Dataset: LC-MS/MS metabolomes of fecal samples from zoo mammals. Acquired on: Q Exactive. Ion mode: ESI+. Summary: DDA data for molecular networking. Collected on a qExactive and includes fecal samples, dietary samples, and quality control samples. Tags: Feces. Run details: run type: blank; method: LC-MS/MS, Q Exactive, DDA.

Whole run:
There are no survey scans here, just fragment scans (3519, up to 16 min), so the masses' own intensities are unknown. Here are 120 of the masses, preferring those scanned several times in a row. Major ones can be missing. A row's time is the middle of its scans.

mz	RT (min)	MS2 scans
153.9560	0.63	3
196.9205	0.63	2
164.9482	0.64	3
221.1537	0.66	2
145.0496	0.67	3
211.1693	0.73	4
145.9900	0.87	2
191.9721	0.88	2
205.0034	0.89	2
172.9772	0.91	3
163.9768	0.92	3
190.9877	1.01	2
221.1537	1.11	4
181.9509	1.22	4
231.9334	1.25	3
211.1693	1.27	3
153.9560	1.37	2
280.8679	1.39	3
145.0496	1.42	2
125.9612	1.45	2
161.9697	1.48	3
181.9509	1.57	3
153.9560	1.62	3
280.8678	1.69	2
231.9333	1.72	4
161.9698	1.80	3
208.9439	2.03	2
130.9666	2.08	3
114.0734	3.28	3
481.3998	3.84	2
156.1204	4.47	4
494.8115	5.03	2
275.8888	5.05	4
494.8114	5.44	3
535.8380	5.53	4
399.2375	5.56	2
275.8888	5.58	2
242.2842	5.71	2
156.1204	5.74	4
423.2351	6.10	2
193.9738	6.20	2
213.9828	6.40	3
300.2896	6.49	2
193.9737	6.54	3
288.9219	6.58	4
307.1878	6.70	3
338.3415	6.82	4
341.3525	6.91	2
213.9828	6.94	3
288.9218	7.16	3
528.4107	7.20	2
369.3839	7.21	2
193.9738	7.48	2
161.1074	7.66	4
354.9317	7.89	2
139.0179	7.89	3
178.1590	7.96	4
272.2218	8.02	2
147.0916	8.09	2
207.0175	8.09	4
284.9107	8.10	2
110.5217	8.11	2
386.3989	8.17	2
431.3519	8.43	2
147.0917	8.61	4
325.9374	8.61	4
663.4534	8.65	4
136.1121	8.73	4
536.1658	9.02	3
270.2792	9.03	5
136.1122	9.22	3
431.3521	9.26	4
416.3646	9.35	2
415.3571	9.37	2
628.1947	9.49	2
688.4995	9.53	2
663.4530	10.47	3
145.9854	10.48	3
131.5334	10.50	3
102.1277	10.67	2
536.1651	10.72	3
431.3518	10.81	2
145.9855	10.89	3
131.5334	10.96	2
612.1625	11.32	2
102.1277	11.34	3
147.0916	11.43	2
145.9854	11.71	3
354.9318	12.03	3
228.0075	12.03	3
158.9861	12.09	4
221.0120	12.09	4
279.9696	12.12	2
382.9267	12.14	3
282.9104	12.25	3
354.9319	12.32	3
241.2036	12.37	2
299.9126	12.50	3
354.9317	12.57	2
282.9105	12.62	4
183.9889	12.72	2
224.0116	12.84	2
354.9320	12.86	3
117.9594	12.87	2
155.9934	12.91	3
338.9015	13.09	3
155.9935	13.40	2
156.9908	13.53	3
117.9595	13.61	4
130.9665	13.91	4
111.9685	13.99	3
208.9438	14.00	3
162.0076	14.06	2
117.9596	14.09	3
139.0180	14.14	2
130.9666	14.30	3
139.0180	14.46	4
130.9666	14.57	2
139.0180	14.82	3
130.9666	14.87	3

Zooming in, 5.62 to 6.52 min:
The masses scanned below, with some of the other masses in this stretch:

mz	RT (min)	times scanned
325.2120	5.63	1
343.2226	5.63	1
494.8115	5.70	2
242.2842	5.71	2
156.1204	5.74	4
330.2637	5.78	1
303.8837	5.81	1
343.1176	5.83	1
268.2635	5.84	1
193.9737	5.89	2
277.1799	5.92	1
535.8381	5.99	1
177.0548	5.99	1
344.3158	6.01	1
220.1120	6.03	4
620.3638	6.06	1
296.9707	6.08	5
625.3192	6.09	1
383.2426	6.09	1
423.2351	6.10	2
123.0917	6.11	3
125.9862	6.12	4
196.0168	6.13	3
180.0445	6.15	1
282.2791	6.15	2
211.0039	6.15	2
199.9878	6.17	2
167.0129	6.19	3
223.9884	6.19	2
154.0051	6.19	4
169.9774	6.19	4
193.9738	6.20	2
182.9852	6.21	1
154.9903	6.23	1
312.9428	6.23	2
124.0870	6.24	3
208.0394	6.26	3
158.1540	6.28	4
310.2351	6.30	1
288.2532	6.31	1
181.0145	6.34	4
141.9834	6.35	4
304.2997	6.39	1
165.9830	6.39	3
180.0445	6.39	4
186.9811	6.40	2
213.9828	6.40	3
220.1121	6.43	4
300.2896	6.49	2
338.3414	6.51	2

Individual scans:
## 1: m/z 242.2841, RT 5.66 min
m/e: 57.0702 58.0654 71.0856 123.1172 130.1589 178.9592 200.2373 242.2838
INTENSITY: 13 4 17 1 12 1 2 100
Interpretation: The ion is C16H36N+. Estimated probability 1.00. Class: Organonitrogen compounds.

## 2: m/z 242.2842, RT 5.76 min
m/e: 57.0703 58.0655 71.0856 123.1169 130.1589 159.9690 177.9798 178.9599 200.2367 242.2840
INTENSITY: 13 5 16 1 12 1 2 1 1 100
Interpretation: Peaks explained: 71.0856 C5H11+, 57.0703 C4H9+. The ion is C16H36N+. Estimated probability 1.00. Class: Organonitrogen compounds.

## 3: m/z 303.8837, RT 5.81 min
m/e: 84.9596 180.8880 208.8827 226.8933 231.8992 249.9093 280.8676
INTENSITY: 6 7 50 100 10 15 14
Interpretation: Likely inorganic or metal-containing ion. Estimated probability 0.80.

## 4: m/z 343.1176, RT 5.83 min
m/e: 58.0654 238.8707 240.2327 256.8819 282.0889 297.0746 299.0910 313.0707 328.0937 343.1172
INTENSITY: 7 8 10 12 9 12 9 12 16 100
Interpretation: Assigned product ions: 313.0707 C17H13O6+, 299.0910 C17H15O5+, 297.0746 C17H13O5+. Likely formula C19H18O6 ([M+H]+, ion C19H19O6+). Estimated probability 0.97.

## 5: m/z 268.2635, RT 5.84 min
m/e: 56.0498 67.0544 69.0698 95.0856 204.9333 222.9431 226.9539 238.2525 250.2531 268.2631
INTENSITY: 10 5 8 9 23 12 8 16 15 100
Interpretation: Mass differences fit H2O to 250.2531, CH2O to 238.2525. Assigned ions: 250.2531 C17H32N+, 238.2525 C16H32N+, 95.0856 C7H11+, 69.0698 C5H9+, 67.0544 C5H7+, 56.0498 C3H6N+. The ion is C17H34NO+. Estimated probability 1.00.

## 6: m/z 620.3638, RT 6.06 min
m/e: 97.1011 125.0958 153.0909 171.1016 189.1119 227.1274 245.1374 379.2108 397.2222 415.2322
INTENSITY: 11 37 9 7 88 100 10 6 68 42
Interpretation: Tentative composition C30H54NO12+.

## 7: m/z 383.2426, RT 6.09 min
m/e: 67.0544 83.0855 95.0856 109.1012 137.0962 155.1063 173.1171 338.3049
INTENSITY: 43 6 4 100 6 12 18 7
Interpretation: Peaks explained: 173.1171 C9H17O3+, 109.1012 C8H13+, 67.0544 C5H7+. The ion is best explained as C21H35O6+.

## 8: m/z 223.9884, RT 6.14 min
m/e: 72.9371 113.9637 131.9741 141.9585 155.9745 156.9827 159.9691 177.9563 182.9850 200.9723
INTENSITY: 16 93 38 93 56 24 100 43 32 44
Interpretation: Likely inorganic or metal-containing ion. Estimated probability 0.80.

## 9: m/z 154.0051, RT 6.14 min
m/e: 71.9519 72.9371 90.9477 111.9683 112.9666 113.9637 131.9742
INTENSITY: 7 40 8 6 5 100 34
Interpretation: Likely inorganic or metal-containing ion. Estimated probability 0.80.

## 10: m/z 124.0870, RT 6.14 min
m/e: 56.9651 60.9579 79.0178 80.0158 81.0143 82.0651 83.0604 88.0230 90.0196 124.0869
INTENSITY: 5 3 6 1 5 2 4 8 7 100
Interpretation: Assigned ions: 83.0604 C4H7N2+, 82.0651 C5H8N+. Tentative composition C6H10N3+.

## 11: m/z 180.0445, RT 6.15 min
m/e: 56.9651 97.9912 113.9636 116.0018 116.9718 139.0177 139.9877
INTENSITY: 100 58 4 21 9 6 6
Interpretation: Probably not a sample metabolite as such: calcium adduct ion, CaC6H10N3O+. Estimated probability 0.94.

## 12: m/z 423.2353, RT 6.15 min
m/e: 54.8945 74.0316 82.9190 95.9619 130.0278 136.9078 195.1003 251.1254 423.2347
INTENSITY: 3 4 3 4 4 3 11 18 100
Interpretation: Tentative composition C21H36NaO7+.

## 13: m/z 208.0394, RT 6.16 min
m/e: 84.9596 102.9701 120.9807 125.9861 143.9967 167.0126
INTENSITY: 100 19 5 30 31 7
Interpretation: Probably not a sample metabolite as such: calcium adduct ion, CaC7H10N3O2+. Estimated probability 0.80.

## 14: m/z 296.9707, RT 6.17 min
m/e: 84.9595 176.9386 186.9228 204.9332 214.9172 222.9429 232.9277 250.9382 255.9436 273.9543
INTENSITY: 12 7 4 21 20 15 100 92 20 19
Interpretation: Likely inorganic or metal-containing ion. Estimated probability 0.80.

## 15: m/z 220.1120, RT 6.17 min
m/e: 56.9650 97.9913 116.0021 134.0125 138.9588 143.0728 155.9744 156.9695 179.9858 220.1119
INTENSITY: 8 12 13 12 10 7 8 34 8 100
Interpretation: Likely formula C16H13N ([M+H]+, ion C16H14N+).

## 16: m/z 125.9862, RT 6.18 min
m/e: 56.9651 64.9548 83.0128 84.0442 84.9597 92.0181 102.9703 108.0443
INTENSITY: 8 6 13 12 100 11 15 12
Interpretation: Probably not a sample metabolite as such: calcium adduct ion, CaC3H4NO2+. Estimated probability 0.65.

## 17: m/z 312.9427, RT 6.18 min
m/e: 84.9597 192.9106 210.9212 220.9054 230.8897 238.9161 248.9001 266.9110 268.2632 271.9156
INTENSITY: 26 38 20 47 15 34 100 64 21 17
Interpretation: Likely inorganic or metal-containing ion. Estimated probability 0.80.

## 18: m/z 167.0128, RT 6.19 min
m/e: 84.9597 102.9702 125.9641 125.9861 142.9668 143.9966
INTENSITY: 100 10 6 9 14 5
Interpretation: Likely inorganic or metal-containing ion. Estimated probability 0.80.

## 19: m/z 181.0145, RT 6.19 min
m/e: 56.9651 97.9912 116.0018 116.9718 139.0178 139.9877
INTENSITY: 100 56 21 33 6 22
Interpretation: Likely inorganic or metal-containing ion. Estimated probability 0.80.

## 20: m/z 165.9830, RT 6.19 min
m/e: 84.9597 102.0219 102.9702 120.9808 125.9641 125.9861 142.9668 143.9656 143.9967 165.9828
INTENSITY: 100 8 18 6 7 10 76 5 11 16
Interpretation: Likely inorganic or metal-containing ion. Estimated probability 0.80.

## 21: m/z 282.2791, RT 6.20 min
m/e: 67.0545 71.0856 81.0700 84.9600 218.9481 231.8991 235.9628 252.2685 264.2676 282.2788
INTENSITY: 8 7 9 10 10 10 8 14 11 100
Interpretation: Mass differences fit H2O to 264.2676, CH2O to 252.2685. Peaks explained: 264.2676 C18H34N+, 252.2685 C17H34N+, 81.0700 C6H9+. Likely formula C18H35NO ([M+H]+, ion C18H36NO+). Estimated probability 0.82.

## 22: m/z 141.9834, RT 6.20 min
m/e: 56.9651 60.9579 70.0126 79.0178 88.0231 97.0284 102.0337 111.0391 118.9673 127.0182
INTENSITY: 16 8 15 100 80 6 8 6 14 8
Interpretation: Likely inorganic or metal-containing ion. A better scan would help confirm this. Estimated probability 0.78.

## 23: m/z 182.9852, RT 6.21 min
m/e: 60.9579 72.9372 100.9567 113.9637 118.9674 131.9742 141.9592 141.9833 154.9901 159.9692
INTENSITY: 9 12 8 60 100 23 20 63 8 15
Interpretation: Likely inorganic or metal-containing ion. Estimated probability 0.80.

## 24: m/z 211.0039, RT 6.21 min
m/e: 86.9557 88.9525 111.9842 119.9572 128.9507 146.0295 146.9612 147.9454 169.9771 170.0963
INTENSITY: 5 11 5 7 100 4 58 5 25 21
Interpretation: Likely inorganic or metal-containing ion. Estimated probability 0.80.

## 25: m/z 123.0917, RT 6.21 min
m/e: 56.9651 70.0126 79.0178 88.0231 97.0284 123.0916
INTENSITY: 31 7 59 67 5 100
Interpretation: Tentative composition C7H11N2+. This spectrum alone may not be enough to confirm it.

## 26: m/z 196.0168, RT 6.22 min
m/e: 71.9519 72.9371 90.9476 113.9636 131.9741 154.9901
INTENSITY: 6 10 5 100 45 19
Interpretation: Likely inorganic or metal-containing ion. Estimated probability 0.80.

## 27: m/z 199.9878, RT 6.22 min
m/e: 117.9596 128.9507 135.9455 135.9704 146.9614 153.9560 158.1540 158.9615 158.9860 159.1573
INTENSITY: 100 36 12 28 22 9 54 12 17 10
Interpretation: Likely inorganic or metal-containing ion. Estimated probability 0.80.

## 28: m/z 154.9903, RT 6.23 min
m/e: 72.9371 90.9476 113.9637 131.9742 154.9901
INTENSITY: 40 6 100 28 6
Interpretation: Likely inorganic or metal-containing ion. Estimated probability 0.80.

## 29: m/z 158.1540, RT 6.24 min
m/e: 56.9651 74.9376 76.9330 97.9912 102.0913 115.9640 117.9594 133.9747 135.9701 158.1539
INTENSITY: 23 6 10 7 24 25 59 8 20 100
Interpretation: Mass differences fit C4H8 to 102.0913. Tentative composition C9H20NO+. This spectrum alone may not be enough to confirm it. Much of the strong signal is not assigned to this ion.

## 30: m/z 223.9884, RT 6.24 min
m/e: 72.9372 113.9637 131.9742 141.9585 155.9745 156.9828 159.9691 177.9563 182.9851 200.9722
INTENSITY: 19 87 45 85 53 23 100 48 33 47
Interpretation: Likely inorganic or metal-containing ion. Estimated probability 0.80.

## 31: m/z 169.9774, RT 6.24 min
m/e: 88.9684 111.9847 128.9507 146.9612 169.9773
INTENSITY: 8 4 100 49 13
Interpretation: Likely inorganic or metal-containing ion. Estimated probability 0.80.

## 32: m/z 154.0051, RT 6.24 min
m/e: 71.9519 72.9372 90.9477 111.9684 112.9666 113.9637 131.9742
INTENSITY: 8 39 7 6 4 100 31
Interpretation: Likely inorganic or metal-containing ion. Estimated probability 0.80.

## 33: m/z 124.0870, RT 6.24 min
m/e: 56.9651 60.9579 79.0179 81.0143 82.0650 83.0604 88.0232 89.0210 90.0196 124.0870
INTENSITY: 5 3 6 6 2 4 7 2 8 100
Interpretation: Fragments: 83.0604 C4H7N2+, 82.0650 C5H8N+. Tentative composition C6H10N3+.

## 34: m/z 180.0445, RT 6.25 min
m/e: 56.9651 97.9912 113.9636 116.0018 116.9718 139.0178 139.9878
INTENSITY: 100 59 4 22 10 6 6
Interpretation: Probably not a sample metabolite as such: calcium adduct ion, CaC6H10N3O+. Estimated probability 0.94.

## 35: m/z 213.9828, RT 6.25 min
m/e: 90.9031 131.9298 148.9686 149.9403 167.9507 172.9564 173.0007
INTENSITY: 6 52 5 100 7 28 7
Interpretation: Likely inorganic or metal-containing ion. Estimated probability 0.80.

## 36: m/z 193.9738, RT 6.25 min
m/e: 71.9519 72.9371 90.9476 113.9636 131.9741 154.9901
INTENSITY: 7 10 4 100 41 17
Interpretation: Likely inorganic or metal-containing ion. Estimated probability 0.80.

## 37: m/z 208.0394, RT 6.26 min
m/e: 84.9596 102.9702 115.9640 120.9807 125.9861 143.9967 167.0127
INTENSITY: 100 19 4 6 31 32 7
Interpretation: Probably not a sample metabolite as such: calcium adduct ion, CaC7H10N3O2+. Estimated probability 0.80.

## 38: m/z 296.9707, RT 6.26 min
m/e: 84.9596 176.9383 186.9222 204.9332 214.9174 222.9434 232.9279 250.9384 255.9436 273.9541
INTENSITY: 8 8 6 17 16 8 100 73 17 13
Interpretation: Likely inorganic or metal-containing ion. Estimated probability 0.80.

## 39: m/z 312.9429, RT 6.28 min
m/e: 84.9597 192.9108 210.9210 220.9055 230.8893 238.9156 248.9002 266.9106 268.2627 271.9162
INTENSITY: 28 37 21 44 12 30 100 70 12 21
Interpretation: Likely inorganic or metal-containing ion. Estimated probability 0.80.

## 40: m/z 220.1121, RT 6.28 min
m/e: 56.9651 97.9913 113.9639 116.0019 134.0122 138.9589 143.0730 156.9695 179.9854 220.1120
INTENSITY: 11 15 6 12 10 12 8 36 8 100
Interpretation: Likely formula C16H13N ([M+H]+, ion C16H14N+).

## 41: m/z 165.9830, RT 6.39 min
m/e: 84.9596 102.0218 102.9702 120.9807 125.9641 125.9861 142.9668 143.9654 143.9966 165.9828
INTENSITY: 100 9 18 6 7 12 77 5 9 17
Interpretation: Likely inorganic or metal-containing ion. Estimated probability 0.80.

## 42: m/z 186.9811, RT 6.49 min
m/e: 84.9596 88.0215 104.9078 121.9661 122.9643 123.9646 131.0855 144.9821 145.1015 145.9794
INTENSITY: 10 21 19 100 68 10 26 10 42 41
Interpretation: Likely inorganic or metal-containing ion. Estimated probability 0.65.

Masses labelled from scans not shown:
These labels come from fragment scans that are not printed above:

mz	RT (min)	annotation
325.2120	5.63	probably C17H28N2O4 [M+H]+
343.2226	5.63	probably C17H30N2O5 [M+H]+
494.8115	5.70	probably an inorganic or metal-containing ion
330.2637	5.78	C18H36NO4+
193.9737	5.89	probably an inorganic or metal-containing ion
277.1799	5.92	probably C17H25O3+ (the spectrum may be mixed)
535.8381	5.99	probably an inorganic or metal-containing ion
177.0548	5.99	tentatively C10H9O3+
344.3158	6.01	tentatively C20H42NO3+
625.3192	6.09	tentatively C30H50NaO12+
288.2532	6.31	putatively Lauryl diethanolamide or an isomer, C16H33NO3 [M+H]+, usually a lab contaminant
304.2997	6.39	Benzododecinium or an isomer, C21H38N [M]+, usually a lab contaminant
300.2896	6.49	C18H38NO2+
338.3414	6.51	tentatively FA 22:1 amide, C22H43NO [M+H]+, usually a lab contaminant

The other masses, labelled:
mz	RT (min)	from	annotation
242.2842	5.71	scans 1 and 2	C16H36N+
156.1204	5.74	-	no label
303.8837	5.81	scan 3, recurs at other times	probably an inorganic or metal-containing ion (perhaps background, or a peak's tail)
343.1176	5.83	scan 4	probably C19H18O6 [M+H]+
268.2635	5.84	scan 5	C17H34NO+
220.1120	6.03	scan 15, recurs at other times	probably C16H13N [M+H]+ (perhaps background, or a peak's tail)
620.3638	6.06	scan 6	tentatively C30H54NO12+
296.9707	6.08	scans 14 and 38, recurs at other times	probably an inorganic or metal-containing ion (perhaps background, or a peak's tail)
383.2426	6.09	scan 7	C21H35O6+
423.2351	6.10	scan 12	tentatively C21H36NaO7+
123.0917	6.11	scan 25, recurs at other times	tentatively C7H11N2+ (perhaps background, or a peak's tail)
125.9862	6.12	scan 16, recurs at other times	probably a calcium adduct ion (perhaps background, or a peak's tail)
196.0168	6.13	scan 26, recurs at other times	probably an inorganic or metal-containing ion (perhaps background, or a peak's tail)
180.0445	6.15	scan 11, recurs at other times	probably a calcium adduct ion (perhaps background, or a peak's tail)
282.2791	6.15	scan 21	probably C18H35NO [M+H]+
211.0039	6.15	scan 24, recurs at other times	probably an inorganic or metal-containing ion (perhaps background, or a peak's tail)
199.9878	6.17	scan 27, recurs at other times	probably an inorganic or metal-containing ion (perhaps background, or a peak's tail)
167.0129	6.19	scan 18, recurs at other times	probably an inorganic or metal-containing ion (perhaps background, or a peak's tail)
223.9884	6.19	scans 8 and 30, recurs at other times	probably an inorganic or metal-containing ion (perhaps background, or a peak's tail)
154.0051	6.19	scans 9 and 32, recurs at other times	probably an inorganic or metal-containing ion (perhaps background, or a peak's tail)
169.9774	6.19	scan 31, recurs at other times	probably an inorganic or metal-containing ion (perhaps background, or a peak's tail)
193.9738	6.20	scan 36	probably an inorganic or metal-containing ion
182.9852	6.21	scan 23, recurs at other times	probably an inorganic or metal-containing ion (perhaps background, or a peak's tail)
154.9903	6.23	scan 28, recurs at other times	probably an inorganic or metal-containing ion (perhaps background, or a peak's tail)
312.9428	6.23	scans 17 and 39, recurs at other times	probably an inorganic or metal-containing ion (perhaps background, or a peak's tail)
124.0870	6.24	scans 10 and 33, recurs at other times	tentatively C6H10N3+ (perhaps background, or a peak's tail)
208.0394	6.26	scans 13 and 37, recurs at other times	probably a calcium adduct ion (perhaps background, or a peak's tail)
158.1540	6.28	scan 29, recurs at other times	tentatively C9H20NO+ (the spectrum may be mixed) (perhaps background, or a peak's tail)
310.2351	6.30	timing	probably [M+Na]+ of the molecule that gives 288.2532 (putatively Lauryl diethanolamide or an isomer), usually a lab contaminant
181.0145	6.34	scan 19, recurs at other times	probably an inorganic or metal-containing ion (perhaps background, or a peak's tail)
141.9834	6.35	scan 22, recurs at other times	probably an inorganic or metal-containing ion (perhaps background, or a peak's tail)
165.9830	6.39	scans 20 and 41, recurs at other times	probably an inorganic or metal-containing ion (perhaps background, or a peak's tail)
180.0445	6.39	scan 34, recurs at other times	probably a calcium adduct ion (perhaps background, or a peak's tail)
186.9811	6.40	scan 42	probably an inorganic or metal-containing ion
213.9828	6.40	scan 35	probably an inorganic or metal-containing ion
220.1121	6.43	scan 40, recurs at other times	probably C16H13N [M+H]+ (perhaps background, or a peak's tail)

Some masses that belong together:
- At 6.31 min, 2 masses probably come from one molecule, putatively Lauryl diethanolamide or an isomer (C16H33NO3), usually a lab contaminant: 288.2532 [M+H]+ and 310.2351 [M+Na]+.